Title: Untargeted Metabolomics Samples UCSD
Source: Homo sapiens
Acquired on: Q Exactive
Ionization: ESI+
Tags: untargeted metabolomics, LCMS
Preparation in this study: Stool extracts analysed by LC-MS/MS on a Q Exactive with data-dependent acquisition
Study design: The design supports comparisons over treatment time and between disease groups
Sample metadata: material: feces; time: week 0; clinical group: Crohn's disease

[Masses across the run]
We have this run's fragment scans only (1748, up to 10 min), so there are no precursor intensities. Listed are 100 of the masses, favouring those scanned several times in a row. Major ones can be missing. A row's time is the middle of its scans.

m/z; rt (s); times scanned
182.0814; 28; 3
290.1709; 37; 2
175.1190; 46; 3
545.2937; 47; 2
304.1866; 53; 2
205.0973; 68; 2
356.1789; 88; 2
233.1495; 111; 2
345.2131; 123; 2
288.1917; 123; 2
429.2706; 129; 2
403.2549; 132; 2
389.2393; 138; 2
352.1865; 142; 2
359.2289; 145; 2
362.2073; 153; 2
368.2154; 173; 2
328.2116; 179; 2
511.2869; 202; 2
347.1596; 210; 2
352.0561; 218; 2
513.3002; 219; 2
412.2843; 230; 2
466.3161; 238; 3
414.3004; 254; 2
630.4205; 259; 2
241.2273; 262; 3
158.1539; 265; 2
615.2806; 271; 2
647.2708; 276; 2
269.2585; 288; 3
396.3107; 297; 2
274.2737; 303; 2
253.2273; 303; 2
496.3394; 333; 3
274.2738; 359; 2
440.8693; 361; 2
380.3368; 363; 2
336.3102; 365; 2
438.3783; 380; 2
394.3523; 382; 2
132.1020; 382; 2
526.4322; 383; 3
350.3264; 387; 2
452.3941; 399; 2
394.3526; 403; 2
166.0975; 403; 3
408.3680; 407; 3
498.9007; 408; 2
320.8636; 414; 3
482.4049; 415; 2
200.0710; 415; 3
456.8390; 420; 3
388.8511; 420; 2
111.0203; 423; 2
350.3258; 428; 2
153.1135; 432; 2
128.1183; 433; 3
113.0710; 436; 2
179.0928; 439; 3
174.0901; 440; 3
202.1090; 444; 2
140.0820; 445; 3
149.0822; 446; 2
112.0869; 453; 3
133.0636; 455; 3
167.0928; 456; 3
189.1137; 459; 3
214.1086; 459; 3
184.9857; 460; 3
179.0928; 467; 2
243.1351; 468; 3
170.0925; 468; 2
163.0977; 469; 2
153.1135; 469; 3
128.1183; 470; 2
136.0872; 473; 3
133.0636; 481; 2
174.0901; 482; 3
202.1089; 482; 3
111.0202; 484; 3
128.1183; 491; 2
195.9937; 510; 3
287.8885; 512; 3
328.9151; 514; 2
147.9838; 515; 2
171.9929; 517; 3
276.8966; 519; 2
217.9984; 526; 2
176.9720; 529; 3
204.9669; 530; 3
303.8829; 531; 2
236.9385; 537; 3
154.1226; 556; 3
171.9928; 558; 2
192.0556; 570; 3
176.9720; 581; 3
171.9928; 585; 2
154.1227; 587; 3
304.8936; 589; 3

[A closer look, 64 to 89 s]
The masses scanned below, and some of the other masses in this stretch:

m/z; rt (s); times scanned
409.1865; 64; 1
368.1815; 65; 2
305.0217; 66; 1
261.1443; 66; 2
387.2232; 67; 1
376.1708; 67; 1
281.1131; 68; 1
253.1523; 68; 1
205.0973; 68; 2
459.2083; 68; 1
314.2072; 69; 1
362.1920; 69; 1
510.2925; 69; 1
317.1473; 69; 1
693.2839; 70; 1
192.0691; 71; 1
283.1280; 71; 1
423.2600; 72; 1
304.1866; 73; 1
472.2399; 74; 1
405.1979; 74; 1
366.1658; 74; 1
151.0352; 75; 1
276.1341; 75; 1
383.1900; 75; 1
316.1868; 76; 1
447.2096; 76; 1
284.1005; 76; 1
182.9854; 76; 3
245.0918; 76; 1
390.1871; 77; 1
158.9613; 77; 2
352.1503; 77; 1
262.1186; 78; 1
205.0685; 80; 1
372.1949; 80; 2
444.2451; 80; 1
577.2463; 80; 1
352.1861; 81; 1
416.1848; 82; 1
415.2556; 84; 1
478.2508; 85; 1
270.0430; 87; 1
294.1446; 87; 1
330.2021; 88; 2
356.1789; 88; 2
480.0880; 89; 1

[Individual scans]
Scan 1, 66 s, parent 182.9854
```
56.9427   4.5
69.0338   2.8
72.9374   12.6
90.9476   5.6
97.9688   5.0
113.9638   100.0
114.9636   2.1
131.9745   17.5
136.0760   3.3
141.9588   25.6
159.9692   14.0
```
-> Reads as inorganic or metal-containing ion.

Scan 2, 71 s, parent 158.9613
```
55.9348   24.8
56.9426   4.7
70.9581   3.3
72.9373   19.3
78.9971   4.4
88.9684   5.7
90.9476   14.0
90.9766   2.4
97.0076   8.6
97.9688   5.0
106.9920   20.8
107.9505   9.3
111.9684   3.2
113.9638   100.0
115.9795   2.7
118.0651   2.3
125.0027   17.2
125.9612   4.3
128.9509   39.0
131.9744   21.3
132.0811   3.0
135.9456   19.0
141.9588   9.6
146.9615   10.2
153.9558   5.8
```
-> Reads as inorganic or metal-containing ion.

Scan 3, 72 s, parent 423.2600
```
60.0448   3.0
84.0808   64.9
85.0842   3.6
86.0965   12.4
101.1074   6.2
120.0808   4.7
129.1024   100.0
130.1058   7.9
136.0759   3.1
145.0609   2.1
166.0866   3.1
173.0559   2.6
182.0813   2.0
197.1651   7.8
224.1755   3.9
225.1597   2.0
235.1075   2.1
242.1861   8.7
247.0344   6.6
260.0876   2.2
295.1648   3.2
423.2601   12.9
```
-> Tentatively Lys-Leu-Tyr, CC(C)CC(NC(=O)C(N)CCCCN)C(=O)NC(Cc1ccc(O)cc1)C(=O)O or a related isomer (C21H34N4O5, [M+H]+). Class: Polypeptides.
Structure candidates for C21H34N4O5 [M+H]+, most likely first:
0.24 Lys-Leu-Tyr, CC(C)CC(NC(=O)C(N)CCCCN)C(=O)NC(Cc1ccc(O)cc1)C(=O)O
0.13 Lys-Ile-Tyr, CCC(C)C(NC(=O)C(N)CCCCN)C(=O)NC(Cc1ccc(O)cc1)C(=O)O
0.11 Leu-Lys-Tyr, CC(C)CC(N)C(=O)NC(CCCCN)C(=O)NC(Cc1ccc(O)cc1)C(=O)O
0.52 none of these
Peak formulas, by exact mass:
84.0808 = C5H10N+
86.0965 = C5H12N+
101.1074 = C5H13N2+
120.0808 = C8H10N+
129.1024 = C6H13N2O+
197.1651 = C11H21N2O+
242.1861 = C12H24N3O2+
423.2601 = C21H35N4O5+ precursor

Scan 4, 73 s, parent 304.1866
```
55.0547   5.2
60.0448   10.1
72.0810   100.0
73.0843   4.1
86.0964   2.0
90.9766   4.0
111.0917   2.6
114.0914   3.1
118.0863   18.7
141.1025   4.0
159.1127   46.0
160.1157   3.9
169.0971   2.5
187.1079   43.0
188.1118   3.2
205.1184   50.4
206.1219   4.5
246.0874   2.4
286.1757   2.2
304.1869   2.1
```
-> Likely formula C13H25N3O5 ([M+H]+, ion C13H26N3O5+).
Structure candidates for C13H25N3O5 [M+H]+, most likely first:
0.35 Val-Ser-Val, CC(C)C(N)C(=O)NC(CO)C(=O)NC(C(=O)O)C(C)C
0.65 none of these
Peak formulas, by exact mass:
55.0547 = C4H7+
60.0448 = C2H6NO+
72.0810 = C4H10N+
118.0863 = C5H12NO2+
141.1025 = C7H13N2O+
159.1127 = C7H15N2O2+
187.1079 = C8H15N2O3+
205.1184 = C8H17N2O4+
304.1869 = C13H26N3O5+ precursor

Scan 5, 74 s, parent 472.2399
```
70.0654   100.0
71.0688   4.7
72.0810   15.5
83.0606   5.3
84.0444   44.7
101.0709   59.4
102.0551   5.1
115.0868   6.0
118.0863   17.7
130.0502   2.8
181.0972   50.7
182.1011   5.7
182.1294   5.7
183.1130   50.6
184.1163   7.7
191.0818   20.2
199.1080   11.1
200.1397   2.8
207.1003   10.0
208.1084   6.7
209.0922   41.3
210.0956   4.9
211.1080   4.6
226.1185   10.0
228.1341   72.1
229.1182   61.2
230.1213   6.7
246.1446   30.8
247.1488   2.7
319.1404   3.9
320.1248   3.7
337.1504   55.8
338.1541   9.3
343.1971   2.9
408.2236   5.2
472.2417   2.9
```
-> Likely formula C20H33N5O8 ([M+H]+, ion C20H34N5O8+).
Structure candidates for C20H33N5O8 [M+H]+, most likely first:
0.17 CC(C)C(NC(=O)C(CCC(N)=O)NC(=O)C1CCCN1C(=O)C(N)CCC(=O)O)C(=O)O (in silico)
0.83 none of these
Peak formulas, by exact mass:
70.0654 = C4H8N+
72.0810 = C4H10N+
83.0606 = C4H7N2+
84.0444 = C4H6NO+
101.0709 = C4H9N2O+
102.0551 = C4H8NO2+
115.0868 = C5H11N2O+
118.0863 = C5H12NO2+
181.0972 = C9H13N2O2+
182.1294 = C9H16N3O+
183.1130 = C9H15N2O2+
191.0818 = C10H11N2O2+
199.1080 = C9H15N2O3+
207.1003 = C10H13N3O2+•
208.1084 = C10H14N3O2+
209.0922 = C10H13N2O3+
211.1080 = C10H15N2O3+
226.1185 = C10H16N3O3+
228.1341 = C10H18N3O3+
229.1182 = C10H17N2O4+
246.1446 = C10H20N3O4+
337.1504 = C15H21N4O5+
408.2236 = C19H30N5O5+
472.2417 = C20H34N5O8+ precursor

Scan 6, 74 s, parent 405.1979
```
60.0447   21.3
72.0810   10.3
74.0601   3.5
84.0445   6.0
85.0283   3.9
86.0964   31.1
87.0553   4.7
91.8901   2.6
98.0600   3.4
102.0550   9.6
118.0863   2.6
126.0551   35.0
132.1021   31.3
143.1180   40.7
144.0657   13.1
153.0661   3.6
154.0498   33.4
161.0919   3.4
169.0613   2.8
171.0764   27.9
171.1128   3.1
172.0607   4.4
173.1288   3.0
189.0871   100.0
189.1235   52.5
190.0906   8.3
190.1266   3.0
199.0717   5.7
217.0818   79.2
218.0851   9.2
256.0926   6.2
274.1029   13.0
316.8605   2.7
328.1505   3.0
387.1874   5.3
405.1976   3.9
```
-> Likely formula C16H28N4O8 ([M+H]+, ion C16H29N4O8+). Class: Polypeptides.
Structure candidates for C16H28N4O8 [M+H]+, most likely first:
0.07 CC(C)CC(NC(=O)CNC(=O)C(CCC(=O)O)NC(=O)C(N)CO)C(=O)O (in silico)
0.03 CCC(C)C(NC(=O)CNC(=O)C(CCC(=O)O)NC(=O)C(N)CO)C(=O)O (in silico)
0.90 none of these
Peak formulas, by exact mass:
60.0447 = C2H6NO+
72.0810 = C4H10N+
84.0445 = C4H6NO+
86.0964 = C5H12N+
87.0553 = C3H7N2O+
102.0550 = C4H8NO2+
126.0551 = C6H8NO2+
132.1021 = C6H14NO2+
143.1180 = C7H15N2O+
144.0657 = C6H10NO3+
154.0498 = C7H8NO3+
171.0764 = C7H11N2O3+
172.0607 = C7H10NO4+
189.0871 = C7H13N2O4+
189.1235 = C8H17N2O3+
199.0717 = C8H11N2O4+
217.0818 = C8H13N2O5+
256.0926 = C10H14N3O5+
274.1029 = C10H16N3O6+
387.1874 = C16H27N4O7+
405.1976 = C16H29N4O8+ precursor

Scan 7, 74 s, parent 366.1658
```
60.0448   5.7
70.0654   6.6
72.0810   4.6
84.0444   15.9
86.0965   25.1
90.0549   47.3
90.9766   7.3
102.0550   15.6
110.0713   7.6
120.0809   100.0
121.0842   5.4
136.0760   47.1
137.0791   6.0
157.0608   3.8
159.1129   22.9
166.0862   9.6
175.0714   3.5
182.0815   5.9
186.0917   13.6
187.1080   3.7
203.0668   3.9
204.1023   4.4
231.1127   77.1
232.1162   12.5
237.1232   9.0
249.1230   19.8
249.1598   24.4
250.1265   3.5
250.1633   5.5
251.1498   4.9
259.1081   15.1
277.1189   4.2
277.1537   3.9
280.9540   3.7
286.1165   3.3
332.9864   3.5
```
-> Tentatively Glu-Phe-Ala, CC(NC(=O)C(Cc1ccccc1)NC(=O)C(N)CCC(=O)O)C(=O)O or a related isomer (C17H23N3O6, [M+H]+). Class: Polypeptides.
Peak formulas, by exact mass:
60.0448 = C2H6NO+
70.0654 = C4H8N+
72.0810 = C4H10N+
84.0444 = C4H6NO+
86.0965 = C5H12N+
90.0549 = C3H8NO2+
102.0550 = C4H8NO2+
110.0713 = C5H8N3+
120.0809 = C8H10N+
136.0760 = C8H10NO+
159.1129 = C7H15N2O2+
166.0862 = C9H12NO2+
182.0815 = C9H12NO3+
186.0917 = C12H12NO+
204.1023 = C12H14NO2+
231.1127 = C13H15N2O2+
237.1232 = C12H17N2O3+
249.1230 = C13H17N2O3+
249.1598 = C14H21N2O2+
259.1081 = C14H15N2O3+
277.1189 = C14H17N2O4+

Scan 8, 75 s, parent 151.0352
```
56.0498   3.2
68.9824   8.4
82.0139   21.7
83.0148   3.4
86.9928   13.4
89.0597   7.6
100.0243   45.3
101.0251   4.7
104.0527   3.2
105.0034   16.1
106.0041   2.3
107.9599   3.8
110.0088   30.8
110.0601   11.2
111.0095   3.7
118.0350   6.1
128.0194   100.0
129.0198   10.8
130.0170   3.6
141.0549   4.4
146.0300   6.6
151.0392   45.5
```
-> Likely magnesium adduct ion: MgC5H7N2O2+.

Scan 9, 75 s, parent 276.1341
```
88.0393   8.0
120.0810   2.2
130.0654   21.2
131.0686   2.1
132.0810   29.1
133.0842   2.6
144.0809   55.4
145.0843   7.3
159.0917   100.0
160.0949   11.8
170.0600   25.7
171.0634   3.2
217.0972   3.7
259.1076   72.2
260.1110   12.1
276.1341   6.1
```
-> Likely tryptophylalanine, CC(NC(=O)C(N)Cc1c[nH]c2ccccc12)C(=O)O or a close isomer (C14H17N3O3, [M+H]+). Class: Carboxylic acids and derivatives.
Peak formulas, by exact mass:
88.0393 = C3H6NO2+
130.0654 = C9H8N+
132.0810 = C9H10N+
144.0809 = C10H10N+
159.0917 = C10H11N2+
170.0600 = C11H8NO+
259.1076 = C14H15N2O3+
276.1341 = C14H18N3O3+ precursor

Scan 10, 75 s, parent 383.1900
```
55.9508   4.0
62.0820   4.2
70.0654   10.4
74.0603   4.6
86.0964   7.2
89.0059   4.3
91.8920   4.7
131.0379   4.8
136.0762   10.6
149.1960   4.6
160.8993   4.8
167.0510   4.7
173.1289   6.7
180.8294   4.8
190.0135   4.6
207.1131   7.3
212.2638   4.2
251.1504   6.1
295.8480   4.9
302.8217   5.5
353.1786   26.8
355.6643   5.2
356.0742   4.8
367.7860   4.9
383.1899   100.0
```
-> Losses from the precursor: CH2O to 353.1786. Small ions: 173.1289 C8H17N2O2+, 136.0762 C8H10NO+, 86.0964 C5H12N+, 74.0603 C3H8NO+, 70.0654 C4H8N+. Commonly read as 136.0762 (tyrosine immonium), 86.0964 (leucine or isoleucine immonium), 70.0654 (proline immonium), though other structures fit. Formula: undetermined. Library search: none.

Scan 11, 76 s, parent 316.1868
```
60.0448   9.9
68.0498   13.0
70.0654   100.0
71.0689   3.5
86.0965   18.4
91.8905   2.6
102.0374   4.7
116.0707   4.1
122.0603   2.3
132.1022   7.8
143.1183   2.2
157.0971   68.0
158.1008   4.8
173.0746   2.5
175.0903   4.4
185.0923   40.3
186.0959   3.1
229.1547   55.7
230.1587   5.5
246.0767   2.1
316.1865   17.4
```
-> Tentatively Ser-Pro-Ile, CCC(C)C(NC(=O)C1CCCN1C(=O)C(N)CO)C(=O)O or a related isomer (C14H25N3O5, [M+H]+).
Peak formulas, by exact mass:
60.0448 = C2H6NO+
68.0498 = C4H6N+
70.0654 = C4H8N+
86.0965 = C5H12N+
116.0707 = C5H10NO2+
132.1022 = C6H14NO2+
157.0971 = C7H13N2O2+
185.0923 = C8H13N2O3+
229.1547 = C11H21N2O3+
316.1865 = C14H26N3O5+ precursor

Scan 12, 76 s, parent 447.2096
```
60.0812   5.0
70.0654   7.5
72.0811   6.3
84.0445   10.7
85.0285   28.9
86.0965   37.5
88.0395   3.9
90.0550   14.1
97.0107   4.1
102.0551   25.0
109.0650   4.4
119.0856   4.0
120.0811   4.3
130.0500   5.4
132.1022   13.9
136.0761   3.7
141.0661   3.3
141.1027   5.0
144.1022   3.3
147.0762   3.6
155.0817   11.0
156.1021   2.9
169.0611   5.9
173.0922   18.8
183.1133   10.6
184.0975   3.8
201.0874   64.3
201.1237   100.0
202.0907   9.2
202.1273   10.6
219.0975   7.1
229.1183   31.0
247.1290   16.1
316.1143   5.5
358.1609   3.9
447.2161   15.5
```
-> Small ions: 173.0922 C7H13N2O3+, 169.0611 C7H9N2O3+, 155.0817 C7H11N2O2+, 141.1027 C7H13N2O+, 132.1022 C6H14NO2+, 130.0500 C5H8NO3+, 102.0551 C4H8NO2+, 90.0550 C3H8NO2+, 86.0965 C5H12N+, 85.0285 C4H5O2+, 84.0445 C4H6NO+, 72.0811 C4H10N+, 70.0654 C4H8N+. Commonly read as 86.0965 (leucine or isoleucine immonium), 85.0285 (the acylcarnitine marker), though other structures fit. Formula: undetermined. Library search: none.

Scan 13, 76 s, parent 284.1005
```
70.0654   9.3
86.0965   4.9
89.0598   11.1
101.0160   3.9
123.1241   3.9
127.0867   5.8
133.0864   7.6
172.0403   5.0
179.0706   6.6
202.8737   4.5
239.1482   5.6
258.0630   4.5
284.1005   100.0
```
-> Likely formula C13H15N3O3 ([M+Na]+, ion C13H15N3NaO3+). A better scan would help confirm this.
Structure candidates for C13H15N3O3 [M+Na]+, most likely first:
0.35 Glycyl-tryptophan, NCC(=O)NC(Cc1c[nH]c2ccccc12)C(=O)O
0.06 Trp-gly, NC(Cc1c[nH]c2ccccc12)C(=O)NCC(=O)O
0.03 3-(1H-indol-3-yl)-2-(methylcarbamoylamino)propanoic acid, CNC(=O)NC(Cc1c[nH]c2ccccc12)C(=O)O
0.56 none of these
Peak formulas, by exact mass:
70.0654 = C4H8N+
86.0965 = C5H12N+
127.0867 = C6H11N2O+
172.0403 = C10H6NO2+
179.0706 = C10H11O3+
284.1005 = C13H15N3NaO3+ precursor

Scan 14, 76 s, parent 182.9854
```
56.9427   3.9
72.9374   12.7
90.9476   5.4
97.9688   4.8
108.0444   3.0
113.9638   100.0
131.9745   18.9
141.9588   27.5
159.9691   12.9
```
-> Reads as inorganic or metal-containing ion.

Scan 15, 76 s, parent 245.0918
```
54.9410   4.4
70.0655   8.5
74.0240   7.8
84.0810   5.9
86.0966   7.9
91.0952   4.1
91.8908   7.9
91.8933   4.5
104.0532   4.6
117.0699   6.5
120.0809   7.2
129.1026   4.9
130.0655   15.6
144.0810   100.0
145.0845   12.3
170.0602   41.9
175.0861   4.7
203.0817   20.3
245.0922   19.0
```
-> The ion is C13H13N2O3+.
Structure candidates for C13H12N2O3 [M+H]+, most likely first:
0.13 2-[2-(1H-indol-3-yl)-4-oxoazetidin-1-yl]acetic acid, O=C(O)CN1C(=O)CC1c1c[nH]c2ccccc12
0.09 O=Cn1c2c(c3ccccc31)CC(C(=O)O)NC2
0.78 none of these
Peak formulas, by exact mass:
70.0655 = C4H8N+
74.0240 = C2H4NO2+
117.0699 = C9H9+
120.0809 = C8H10N+
130.0655 = C9H8N+
144.0810 = C10H10N+
170.0602 = C11H8NO+
175.0861 = C10H11N2O+
203.0817 = C11H11N2O2+
245.0922 = C13H13N2O3+ precursor

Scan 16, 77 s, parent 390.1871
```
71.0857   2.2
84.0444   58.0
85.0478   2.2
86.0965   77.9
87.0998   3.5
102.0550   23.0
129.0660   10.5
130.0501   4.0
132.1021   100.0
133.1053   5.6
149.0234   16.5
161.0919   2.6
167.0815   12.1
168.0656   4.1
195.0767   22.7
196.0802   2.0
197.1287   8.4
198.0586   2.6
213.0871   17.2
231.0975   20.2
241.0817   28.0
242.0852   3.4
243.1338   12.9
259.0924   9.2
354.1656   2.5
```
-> Tentatively Glu-Glu-Leu, CC(C)CC(NC(=O)C(CCC(=O)O)NC(=O)C(N)CCC(=O)O)C(=O)O or a related isomer (C16H27N3O8, [M+H]+). Class: Polypeptides.
Structure candidates for C16H27N3O8 [M+H]+, most likely first:
0.34 Glu-Glu-Leu, CC(C)CC(NC(=O)C(CCC(=O)O)NC(=O)C(N)CCC(=O)O)C(=O)O
0.10 Glu-Glu-Ile, CCC(C)C(NC(=O)C(CCC(=O)O)NC(=O)C(N)CCC(=O)O)C(=O)O
0.56 none of these
Peak formulas, by exact mass:
84.0444 = C4H6NO+
86.0965 = C5H12N+
102.0550 = C4H8NO2+
129.0660 = C5H9N2O2+
132.1021 = C6H14NO2+
149.0234 = C8H5O3+
167.0815 = C8H11N2O2+
168.0656 = C8H10NO3+
195.0767 = C9H11N2O3+
197.1287 = C10H17N2O2+
213.0871 = C9H13N2O4+
231.0975 = C9H15N2O5+
241.0817 = C10H13N2O5+
243.1338 = C11H19N2O4+
259.0924 = C10H15N2O6+

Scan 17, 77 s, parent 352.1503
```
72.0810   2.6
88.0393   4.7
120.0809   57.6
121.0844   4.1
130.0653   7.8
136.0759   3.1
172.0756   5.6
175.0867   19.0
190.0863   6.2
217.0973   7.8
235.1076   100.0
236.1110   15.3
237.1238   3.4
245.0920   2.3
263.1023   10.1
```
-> Tentatively Asp-Phe-Ala, CC(NC(=O)C(Cc1ccccc1)NC(=O)C(N)CC(=O)O)C(=O)O or a related isomer (C16H21N3O6, [M+H]+). Class: Polypeptides.
Peak formulas, by exact mass:
88.0393 = C3H6NO2+
120.0809 = C8H10N+
130.0653 = C9H8N+
172.0756 = C11H10NO+
175.0867 = C10H11N2O+
190.0863 = C11H12NO2+
217.0973 = C12H13N2O2+
235.1076 = C12H15N2O3+
263.1023 = C13H15N2O4+

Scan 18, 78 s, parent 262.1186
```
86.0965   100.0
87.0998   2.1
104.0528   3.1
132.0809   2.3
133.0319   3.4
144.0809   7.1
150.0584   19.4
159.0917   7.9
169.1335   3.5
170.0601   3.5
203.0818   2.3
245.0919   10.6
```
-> Elutes with scan 13, and the two masses fit one molecule, C13H15N3O3, as [M+Na]+ there and [M+H]+ here. Likely Trp-gly, NC(Cc1c[nH]c2ccccc12)C(=O)NCC(=O)O or a close isomer (C13H15N3O3, [M+H]+). Class: Carboxylic acids and derivatives.
Peak formulas, by exact mass:
86.0965 = C5H12N+
144.0809 = C10H10N+
159.0917 = C10H11N2+
245.0919 = C13H13N2O3+

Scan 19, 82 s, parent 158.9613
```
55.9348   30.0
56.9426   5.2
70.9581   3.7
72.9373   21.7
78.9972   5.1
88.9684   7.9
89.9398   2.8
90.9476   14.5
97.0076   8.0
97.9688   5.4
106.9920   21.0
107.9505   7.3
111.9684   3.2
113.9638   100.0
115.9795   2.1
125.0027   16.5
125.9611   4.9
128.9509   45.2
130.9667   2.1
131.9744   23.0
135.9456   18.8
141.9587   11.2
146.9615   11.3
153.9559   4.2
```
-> Reads as salt cluster ion.

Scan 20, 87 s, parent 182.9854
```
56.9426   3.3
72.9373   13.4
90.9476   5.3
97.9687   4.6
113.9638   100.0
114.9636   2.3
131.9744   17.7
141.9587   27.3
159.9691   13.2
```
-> Reads as inorganic or metal-containing ion.

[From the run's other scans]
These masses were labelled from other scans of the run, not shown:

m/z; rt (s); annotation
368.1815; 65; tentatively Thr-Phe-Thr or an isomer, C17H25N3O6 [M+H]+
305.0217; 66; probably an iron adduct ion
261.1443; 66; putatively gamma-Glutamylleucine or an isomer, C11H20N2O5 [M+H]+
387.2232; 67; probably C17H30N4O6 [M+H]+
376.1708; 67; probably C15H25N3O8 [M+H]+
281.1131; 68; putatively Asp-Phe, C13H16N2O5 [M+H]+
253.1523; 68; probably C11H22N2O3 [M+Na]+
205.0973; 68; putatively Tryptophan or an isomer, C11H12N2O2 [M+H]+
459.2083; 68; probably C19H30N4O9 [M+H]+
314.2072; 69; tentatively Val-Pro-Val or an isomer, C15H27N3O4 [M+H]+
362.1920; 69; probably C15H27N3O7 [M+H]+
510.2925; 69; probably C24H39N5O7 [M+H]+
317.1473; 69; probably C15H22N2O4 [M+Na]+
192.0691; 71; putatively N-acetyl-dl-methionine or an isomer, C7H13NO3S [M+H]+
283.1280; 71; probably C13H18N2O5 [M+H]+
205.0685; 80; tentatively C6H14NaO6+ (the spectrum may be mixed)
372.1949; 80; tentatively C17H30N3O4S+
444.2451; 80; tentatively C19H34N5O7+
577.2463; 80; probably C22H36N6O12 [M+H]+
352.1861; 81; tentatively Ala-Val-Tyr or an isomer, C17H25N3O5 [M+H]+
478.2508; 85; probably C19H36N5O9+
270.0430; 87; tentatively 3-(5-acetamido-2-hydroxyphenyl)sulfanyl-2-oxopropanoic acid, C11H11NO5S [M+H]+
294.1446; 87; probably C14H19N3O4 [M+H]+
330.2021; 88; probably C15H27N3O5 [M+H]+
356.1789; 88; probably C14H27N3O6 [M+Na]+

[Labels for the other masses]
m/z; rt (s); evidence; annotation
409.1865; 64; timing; probably [2M+H]+ of the molecule that gives 205.0973 (putatively Tryptophan or an isomer)
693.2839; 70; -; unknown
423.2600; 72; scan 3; tentatively Lys-Leu-Tyr or an isomer, C21H34N4O5 [M+H]+
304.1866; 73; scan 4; probably C13H25N3O5 [M+H]+
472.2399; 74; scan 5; probably C20H33N5O8 [M+H]+
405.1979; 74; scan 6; probably C16H28N4O8 [M+H]+
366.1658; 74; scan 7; tentatively Glu-Phe-Ala or an isomer, C17H23N3O6 [M+H]+
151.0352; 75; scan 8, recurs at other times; probably a magnesium adduct ion (perhaps background, or a peak's tail)
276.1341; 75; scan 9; likely tryptophylalanine or an isomer, C14H17N3O3 [M+H]+
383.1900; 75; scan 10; unknown
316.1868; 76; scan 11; tentatively Ser-Pro-Ile or an isomer, C14H25N3O5 [M+H]+
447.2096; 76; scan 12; unknown
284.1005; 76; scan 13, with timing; probably [M+Na]+ of the molecule that gives 262.1186 (likely Trp-gly or an isomer)
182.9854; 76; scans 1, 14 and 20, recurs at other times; probably an inorganic or metal-containing ion (perhaps background, or a peak's tail)
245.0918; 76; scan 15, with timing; probably [M+H-NH3]+ of the molecule that gives 262.1186 (likely Trp-gly or an isomer)
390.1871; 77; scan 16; tentatively Glu-Glu-Leu or an isomer, C16H27N3O8 [M+H]+
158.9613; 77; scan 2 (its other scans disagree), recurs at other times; probably an inorganic or metal-containing ion (perhaps background, or a peak's tail)
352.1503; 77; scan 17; tentatively Asp-Phe-Ala or an isomer, C16H21N3O6 [M+H]+
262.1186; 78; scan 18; likely Trp-gly or an isomer, C13H15N3O3 [M+H]+
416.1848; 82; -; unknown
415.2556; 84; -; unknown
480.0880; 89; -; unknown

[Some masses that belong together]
- At 68 s, 2 masses probably come from one molecule, putatively Tryptophan or an isomer (C11H12N2O2): 205.0973 [M+H]+ and 409.1865 [2M+H]+.
- At 78 s, 3 masses probably come from one molecule, likely Trp-gly or an isomer (C13H15N3O3): 262.1186 [M+H]+, 284.1005 [M+Na]+ and 245.0918 [M+H-NH3]+.